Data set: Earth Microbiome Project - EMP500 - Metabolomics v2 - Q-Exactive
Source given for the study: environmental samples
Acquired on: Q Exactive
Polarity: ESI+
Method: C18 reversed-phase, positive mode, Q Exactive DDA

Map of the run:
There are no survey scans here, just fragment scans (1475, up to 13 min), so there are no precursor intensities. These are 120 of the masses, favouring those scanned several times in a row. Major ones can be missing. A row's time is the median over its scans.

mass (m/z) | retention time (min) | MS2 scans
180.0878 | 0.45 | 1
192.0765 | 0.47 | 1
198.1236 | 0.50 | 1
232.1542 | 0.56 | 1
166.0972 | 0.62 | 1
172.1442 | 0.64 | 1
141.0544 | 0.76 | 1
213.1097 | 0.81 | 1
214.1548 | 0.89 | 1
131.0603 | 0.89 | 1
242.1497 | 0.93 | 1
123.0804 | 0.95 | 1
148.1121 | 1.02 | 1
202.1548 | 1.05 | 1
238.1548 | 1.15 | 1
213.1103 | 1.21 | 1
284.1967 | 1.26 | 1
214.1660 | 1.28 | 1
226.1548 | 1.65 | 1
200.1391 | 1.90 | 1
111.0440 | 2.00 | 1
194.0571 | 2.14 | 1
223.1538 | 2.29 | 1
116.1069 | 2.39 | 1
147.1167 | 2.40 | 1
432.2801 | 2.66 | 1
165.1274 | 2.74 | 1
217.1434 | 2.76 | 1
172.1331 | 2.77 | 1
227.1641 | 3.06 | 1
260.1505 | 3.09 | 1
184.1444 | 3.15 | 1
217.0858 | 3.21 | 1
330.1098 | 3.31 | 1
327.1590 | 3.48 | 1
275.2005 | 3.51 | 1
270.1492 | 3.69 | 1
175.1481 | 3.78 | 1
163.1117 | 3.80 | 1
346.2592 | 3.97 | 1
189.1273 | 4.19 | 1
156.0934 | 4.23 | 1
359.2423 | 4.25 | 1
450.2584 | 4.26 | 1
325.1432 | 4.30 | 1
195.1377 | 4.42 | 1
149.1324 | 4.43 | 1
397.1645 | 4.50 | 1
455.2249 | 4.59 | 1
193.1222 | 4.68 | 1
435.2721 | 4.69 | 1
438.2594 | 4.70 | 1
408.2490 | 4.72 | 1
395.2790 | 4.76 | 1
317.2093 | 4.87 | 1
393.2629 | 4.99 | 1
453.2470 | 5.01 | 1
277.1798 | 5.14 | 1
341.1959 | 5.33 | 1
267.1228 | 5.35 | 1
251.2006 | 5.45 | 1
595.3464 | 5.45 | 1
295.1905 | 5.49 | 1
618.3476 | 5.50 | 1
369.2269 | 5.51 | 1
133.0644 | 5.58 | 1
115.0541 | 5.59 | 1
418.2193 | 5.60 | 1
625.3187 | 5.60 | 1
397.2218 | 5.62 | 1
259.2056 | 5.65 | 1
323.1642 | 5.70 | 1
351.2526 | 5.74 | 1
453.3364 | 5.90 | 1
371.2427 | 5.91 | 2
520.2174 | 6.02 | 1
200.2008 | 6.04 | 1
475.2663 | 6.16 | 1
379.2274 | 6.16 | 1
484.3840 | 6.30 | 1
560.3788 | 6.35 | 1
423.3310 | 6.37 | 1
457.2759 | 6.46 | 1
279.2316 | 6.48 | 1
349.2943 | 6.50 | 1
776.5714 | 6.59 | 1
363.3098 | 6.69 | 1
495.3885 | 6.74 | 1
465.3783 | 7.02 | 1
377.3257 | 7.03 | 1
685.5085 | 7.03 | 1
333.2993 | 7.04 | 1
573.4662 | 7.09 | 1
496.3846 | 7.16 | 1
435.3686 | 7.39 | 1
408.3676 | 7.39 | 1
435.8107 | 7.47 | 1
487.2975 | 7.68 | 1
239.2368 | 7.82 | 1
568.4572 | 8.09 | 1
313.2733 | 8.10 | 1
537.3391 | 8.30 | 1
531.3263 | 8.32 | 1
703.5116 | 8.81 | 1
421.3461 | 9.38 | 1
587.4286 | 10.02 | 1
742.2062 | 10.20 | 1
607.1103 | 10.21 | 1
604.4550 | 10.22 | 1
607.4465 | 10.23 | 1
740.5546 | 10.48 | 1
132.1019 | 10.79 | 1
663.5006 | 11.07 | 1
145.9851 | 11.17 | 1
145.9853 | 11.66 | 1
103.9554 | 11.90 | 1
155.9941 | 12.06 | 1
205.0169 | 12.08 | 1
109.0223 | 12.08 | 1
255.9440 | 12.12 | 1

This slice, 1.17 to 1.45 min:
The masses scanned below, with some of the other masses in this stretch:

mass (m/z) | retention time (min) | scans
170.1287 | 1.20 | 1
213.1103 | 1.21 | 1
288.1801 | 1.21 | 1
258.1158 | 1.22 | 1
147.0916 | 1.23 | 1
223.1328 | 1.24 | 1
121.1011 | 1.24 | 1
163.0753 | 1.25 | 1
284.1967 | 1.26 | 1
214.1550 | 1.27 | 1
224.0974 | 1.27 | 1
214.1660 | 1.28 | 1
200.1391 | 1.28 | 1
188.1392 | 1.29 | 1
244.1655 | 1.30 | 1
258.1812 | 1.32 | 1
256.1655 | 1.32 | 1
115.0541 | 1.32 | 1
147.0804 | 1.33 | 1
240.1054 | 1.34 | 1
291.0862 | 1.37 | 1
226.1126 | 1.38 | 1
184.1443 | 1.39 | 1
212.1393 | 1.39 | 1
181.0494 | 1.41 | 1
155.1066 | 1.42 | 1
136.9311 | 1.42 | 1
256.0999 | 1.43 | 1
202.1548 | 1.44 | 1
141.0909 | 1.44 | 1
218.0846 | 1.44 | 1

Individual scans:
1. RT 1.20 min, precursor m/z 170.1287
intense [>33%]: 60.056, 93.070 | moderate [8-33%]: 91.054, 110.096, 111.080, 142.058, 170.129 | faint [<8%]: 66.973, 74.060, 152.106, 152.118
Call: Ion formula C8H16N3O+; adduct and structure open. (p = 0.99).
Peak assignments: 170.129: C8H16N3O+ (precursor); 152.118: C8H14N3+; 111.080: C7H11O+; 110.096: C7H12N+; 93.070: C7H9+; 91.054: C7H7+; 74.060: C3H8NO+

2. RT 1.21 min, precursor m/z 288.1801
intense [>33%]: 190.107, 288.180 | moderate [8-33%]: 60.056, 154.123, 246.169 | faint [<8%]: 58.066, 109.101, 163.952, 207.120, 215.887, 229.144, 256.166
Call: Tentative composition C14H26NO5+. A better scan would help confirm this. (p = 0.69).
Peak assignments: 288.180: C14H26NO5+ (precursor); 246.169: C12H24NO4+; 229.144: C12H21O4+; 190.107: C8H16NO4+; 154.123: C9H16NO+; 109.101: C8H13+; 58.066: C3H8N+

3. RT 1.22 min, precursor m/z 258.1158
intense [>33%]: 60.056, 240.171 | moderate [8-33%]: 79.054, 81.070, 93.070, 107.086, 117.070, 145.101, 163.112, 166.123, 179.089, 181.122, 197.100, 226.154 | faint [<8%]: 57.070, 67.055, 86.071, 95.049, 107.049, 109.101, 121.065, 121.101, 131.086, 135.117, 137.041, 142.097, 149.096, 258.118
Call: Small ions: 166.123 C10H16NO+, 163.112 C11H15O+, 149.096 C10H13O+, 135.117 C10H15+, 121.101 C9H13+, 121.065 C8H9O+, 109.101 C8H13+, 107.086 C8H11+, 107.049 C7H7O+, 95.049 C6H7O+, 93.070 C7H9+, 86.071 C3H8N3+, 81.070 C6H9+, 79.054 C6H7+, 67.055 C5H7+, 57.070 C4H9+.

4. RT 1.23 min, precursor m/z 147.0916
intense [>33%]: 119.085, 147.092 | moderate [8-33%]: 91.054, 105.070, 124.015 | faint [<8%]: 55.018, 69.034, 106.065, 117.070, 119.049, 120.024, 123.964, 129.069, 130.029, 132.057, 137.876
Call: Likely formula C9H10N2 ([M+H]+, ion C9H11N2+).

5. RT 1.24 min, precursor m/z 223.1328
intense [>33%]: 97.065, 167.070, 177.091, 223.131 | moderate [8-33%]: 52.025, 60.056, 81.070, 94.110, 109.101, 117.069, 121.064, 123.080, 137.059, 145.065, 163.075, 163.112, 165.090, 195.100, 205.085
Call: Ion formula C13H19O3+; adduct and structure open. (p = 0.97).
Peak assignments: 223.131: C13H19O3+ (precursor); 177.091: C11H13O2+; 167.070: C9H11O3+; 165.090: C10H13O2+; 163.112: C11H15O+; 163.075: C10H11O2+; 145.065: C10H9O+; 137.059: C8H9O2+; 123.080: C8H11O+; 121.064: C8H9O+; 117.069: C9H9+; 109.101: C8H13+; 97.065: C6H9O+; 81.070: C6H9+

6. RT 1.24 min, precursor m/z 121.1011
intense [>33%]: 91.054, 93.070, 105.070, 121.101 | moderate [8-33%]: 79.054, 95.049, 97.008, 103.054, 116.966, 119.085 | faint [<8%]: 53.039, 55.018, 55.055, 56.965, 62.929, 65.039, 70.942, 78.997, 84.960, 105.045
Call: Ion formula C9H13+; adduct and structure open. (p = 1.00).
Peak assignments: 121.101: C9H13+ (precursor); 105.070: C8H9+; 93.070: C7H9+; 91.054: C7H7+; 79.054: C6H7+; 55.055: C4H7+; 53.039: C4H5+

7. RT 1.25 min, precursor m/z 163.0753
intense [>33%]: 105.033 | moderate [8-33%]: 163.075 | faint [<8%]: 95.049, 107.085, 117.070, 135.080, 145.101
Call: Ion formula C10H11O2+; adduct and structure open. (p = 1.00).
Peak assignments: 163.075: C10H11O2+ (precursor); 105.033: C7H5O+

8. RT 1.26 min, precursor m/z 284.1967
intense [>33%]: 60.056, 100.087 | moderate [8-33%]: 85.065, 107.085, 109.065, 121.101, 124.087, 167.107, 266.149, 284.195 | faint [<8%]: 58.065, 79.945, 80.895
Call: Tentative composition C14H26N3O3+. This ion alone may not settle the call. (p = 0.71).
Peak assignments: 284.195: C14H26N3O3+ (precursor); 167.107: C10H15O2+; 124.087: C6H10N3+; 121.101: C9H13+; 109.065: C7H9O+; 107.085: C8H11+; 100.087: C4H10N3+; 85.065: C5H9O+; 58.065: C3H8N+

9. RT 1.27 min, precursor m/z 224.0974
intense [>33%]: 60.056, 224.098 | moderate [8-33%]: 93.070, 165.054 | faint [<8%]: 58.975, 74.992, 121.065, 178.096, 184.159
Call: Unknown.

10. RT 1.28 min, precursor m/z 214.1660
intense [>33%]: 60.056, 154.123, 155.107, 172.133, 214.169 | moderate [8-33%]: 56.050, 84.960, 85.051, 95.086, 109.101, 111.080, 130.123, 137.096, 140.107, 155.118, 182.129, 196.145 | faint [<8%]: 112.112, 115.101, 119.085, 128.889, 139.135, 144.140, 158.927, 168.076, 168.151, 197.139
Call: Tentative composition C9H20N5O+.

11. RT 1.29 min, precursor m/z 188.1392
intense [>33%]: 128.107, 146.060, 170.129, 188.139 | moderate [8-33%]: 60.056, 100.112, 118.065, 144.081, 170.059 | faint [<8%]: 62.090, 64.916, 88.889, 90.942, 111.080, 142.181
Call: Ion formula C8H18N3O2+; adduct and structure open. A better scan would help confirm this. (p = 0.96).
Peak assignments: 188.139: C8H18N3O2+ (precursor); 170.129: C8H16N3O+; 128.107: C7H14NO+; 100.112: C6H14N+

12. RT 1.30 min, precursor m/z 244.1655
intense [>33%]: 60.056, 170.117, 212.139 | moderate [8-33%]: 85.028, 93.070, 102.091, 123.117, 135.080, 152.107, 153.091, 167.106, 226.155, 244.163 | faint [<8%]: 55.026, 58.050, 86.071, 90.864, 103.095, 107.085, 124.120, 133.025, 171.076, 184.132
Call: Tentative composition C11H22N3O3+. (p = 0.51).
Peak assignments: 244.163: C11H22N3O3+ (precursor); 226.155: C11H20N3O2+; 212.139: C10H18N3O2+; 184.132: C10H18NO2+; 171.076: C7H11N2O3+; 170.117: C9H16NO2+; 167.106: C10H15O2+; 153.091: C9H13O2+; 152.107: C9H14NO+; 135.080: C9H11O+; 123.117: C9H15+; 107.085: C8H11+; 102.091: C5H12NO+; 93.070: C7H9+; 86.071: C3H8N3+; 85.028: C4H5O2+

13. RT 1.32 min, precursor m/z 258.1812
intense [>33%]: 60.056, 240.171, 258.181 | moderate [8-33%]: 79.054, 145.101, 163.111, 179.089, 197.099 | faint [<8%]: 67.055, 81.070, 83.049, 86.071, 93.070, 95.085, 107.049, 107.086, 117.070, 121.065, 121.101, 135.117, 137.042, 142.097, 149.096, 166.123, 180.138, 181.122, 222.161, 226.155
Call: Ion formula C12H24N3O3+; adduct and structure open. This ion alone may not settle the call. (p = 0.94).
Peak assignments: 258.181: C12H24N3O3+ (precursor); 240.171: C12H22N3O2+; 226.155: C11H20N3O2+; 222.161: C12H20N3O+; 181.122: C11H17O2+; 166.123: C10H16NO+; 163.111: C11H15O+; 149.096: C10H13O+; 145.101: C11H13+; 135.117: C10H15+; 121.101: C9H13+; 117.070: C9H9+; 107.086: C8H11+; 107.049: C7H7O+; 93.070: C7H9+; 79.054: C6H7+; 67.055: C5H7+

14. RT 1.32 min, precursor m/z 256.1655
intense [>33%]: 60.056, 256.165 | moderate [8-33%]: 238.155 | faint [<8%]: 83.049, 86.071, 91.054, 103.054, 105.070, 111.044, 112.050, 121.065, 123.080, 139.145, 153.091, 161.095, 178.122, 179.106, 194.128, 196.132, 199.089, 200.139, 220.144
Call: Ion formula C12H22N3O3+; adduct and structure open. (p = 0.94).
Peak assignments: 256.165: C12H22N3O3+ (precursor); 238.155: C12H20N3O2+; 220.144: C12H18N3O+; 200.139: C9H18N3O2+; 196.132: C11H18NO2+; 194.128: C10H16N3O+; 179.106: C11H15O2+; 178.122: C11H16NO+; 161.095: C11H13O+; 153.091: C9H13O2+; 123.080: C8H11O+; 121.065: C8H9O+; 112.050: C4H6N3O+; 111.044: C6H7O2+; 105.070: C8H9+; 103.054: C8H7+; 91.054: C7H7+; 86.071: C3H8N3+; 83.049: C5H7O+

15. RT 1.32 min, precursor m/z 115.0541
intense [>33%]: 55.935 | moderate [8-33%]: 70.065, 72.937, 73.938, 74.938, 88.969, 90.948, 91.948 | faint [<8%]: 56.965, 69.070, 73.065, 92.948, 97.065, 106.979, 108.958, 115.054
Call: Reads as inorganic or metal-containing ion. (p = 0.80)

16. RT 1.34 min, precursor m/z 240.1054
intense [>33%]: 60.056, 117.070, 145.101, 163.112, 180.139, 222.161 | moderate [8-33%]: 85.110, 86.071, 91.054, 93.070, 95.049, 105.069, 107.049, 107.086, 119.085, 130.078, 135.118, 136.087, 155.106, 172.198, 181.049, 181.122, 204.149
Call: Small ions: 163.112 C11H15O+, 155.106 C9H15O2+, 145.101 C11H13+, 119.085 C9H11+, 117.070 C9H9+, 107.086 C8H11+, 107.049 C7H7O+, 105.069 C8H9+, 95.049 C6H7O+, 93.070 C7H9+, 91.054 C7H7+, 86.071 C3H8N3+.

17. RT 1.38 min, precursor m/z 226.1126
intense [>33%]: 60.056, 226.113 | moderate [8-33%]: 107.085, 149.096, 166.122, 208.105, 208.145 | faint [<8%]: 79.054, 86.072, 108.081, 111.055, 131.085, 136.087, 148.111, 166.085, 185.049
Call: Small ions: 166.122 C10H16NO+, 149.096 C10H13O+, 136.087 C7H10N3+, 86.072 C3H8N3+, 79.054 C6H7+.

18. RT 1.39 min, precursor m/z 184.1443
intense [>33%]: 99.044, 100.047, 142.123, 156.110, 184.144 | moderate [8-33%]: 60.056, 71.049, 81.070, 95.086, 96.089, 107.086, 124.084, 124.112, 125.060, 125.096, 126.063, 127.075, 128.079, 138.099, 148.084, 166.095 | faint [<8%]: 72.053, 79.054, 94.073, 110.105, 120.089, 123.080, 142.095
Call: Ion formula C9H18N3O+; adduct and structure open. This ion alone may not settle the call.

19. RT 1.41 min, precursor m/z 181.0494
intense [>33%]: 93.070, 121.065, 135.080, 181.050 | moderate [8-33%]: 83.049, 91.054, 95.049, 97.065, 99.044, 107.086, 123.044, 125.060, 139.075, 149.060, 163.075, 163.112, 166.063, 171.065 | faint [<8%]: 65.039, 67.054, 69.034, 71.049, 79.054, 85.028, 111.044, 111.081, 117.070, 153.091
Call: [M+H-H2O]+ of C9H10O5; best candidate, uncertain: Syringic acid, COc1cc(C(=O)O)cc(OC)c1O. (p = 0.50).
Peak assignments: 181.050: C9H9O4+ (precursor); 125.060: C7H9O2+; 123.044: C7H7O2+; 111.044: C6H7O2+; 99.044: C5H7O2+; 97.065: C6H9O+; 95.049: C6H7O+; 93.070: C7H9+; 91.054: C7H7+; 85.028: C4H5O2+; 83.049: C5H7O+; 79.054: C6H7+; 69.034: C4H5O+; 67.054: C5H7+; 65.039: C5H5+
Possible structures for C9H10O5 [M+H-H2O]+ (probability): Syringic acid, COc1cc(C(=O)O)cc(OC)c1O 50%; 3-Hydroxy-4,5-dimethoxybenzoic acid, COc1cc(C(=O)O)cc(O)c1OC 4%; not listed 46%

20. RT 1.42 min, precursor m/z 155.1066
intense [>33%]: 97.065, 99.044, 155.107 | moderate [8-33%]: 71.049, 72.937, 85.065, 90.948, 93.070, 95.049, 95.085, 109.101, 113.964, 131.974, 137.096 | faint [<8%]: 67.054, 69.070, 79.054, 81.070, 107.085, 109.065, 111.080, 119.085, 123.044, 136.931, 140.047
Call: Likely formula C9H14O2 ([M+H]+, ion C9H15O2+). (p = 0.86).
Peak assignments: 155.107: C9H15O2+ (precursor); 137.096: C9H13O+; 109.101: C8H13+; 109.065: C7H9O+; 99.044: C5H7O2+; 97.065: C6H9O+; 95.085: C7H11+; 95.049: C6H7O+; 93.070: C7H9+; 85.065: C5H9O+; 71.049: C4H7O+; 69.070: C5H9+; 67.054: C5H7+

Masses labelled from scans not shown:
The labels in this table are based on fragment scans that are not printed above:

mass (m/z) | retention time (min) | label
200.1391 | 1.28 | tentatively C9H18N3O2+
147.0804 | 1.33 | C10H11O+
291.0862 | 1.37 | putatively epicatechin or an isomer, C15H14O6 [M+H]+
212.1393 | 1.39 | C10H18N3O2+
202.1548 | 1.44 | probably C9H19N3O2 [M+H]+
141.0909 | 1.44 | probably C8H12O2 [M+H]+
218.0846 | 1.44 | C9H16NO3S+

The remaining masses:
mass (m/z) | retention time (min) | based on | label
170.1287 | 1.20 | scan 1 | C8H16N3O+
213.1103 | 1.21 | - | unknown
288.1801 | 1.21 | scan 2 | tentatively C14H26NO5+
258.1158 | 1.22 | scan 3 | unknown
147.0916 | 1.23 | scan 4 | probably C9H10N2 [M+H]+
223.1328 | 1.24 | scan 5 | C13H19O3+
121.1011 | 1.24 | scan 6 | C9H13+
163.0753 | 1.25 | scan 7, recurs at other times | C10H11O2+ (perhaps background, or a peak's tail)
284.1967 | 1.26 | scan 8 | tentatively C14H26N3O3+
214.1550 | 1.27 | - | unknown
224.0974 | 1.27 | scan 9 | unknown
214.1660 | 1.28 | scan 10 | tentatively C9H20N5O+
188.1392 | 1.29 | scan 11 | probably C8H18N3O2+
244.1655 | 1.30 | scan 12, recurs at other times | tentatively C11H22N3O3+ (perhaps background, or a peak's tail)
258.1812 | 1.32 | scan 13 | probably C12H24N3O3+
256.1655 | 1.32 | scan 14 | C12H22N3O3+
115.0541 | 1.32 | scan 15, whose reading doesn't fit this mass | unknown
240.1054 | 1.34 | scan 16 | unknown
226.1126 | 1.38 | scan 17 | unknown
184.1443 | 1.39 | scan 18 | probably C9H18N3O+
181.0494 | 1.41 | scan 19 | tentatively Syringic acid, C9H10O5 [M+H-H2O]+
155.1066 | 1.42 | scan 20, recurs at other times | probably C9H14O2 [M+H]+ (perhaps background, or a peak's tail)
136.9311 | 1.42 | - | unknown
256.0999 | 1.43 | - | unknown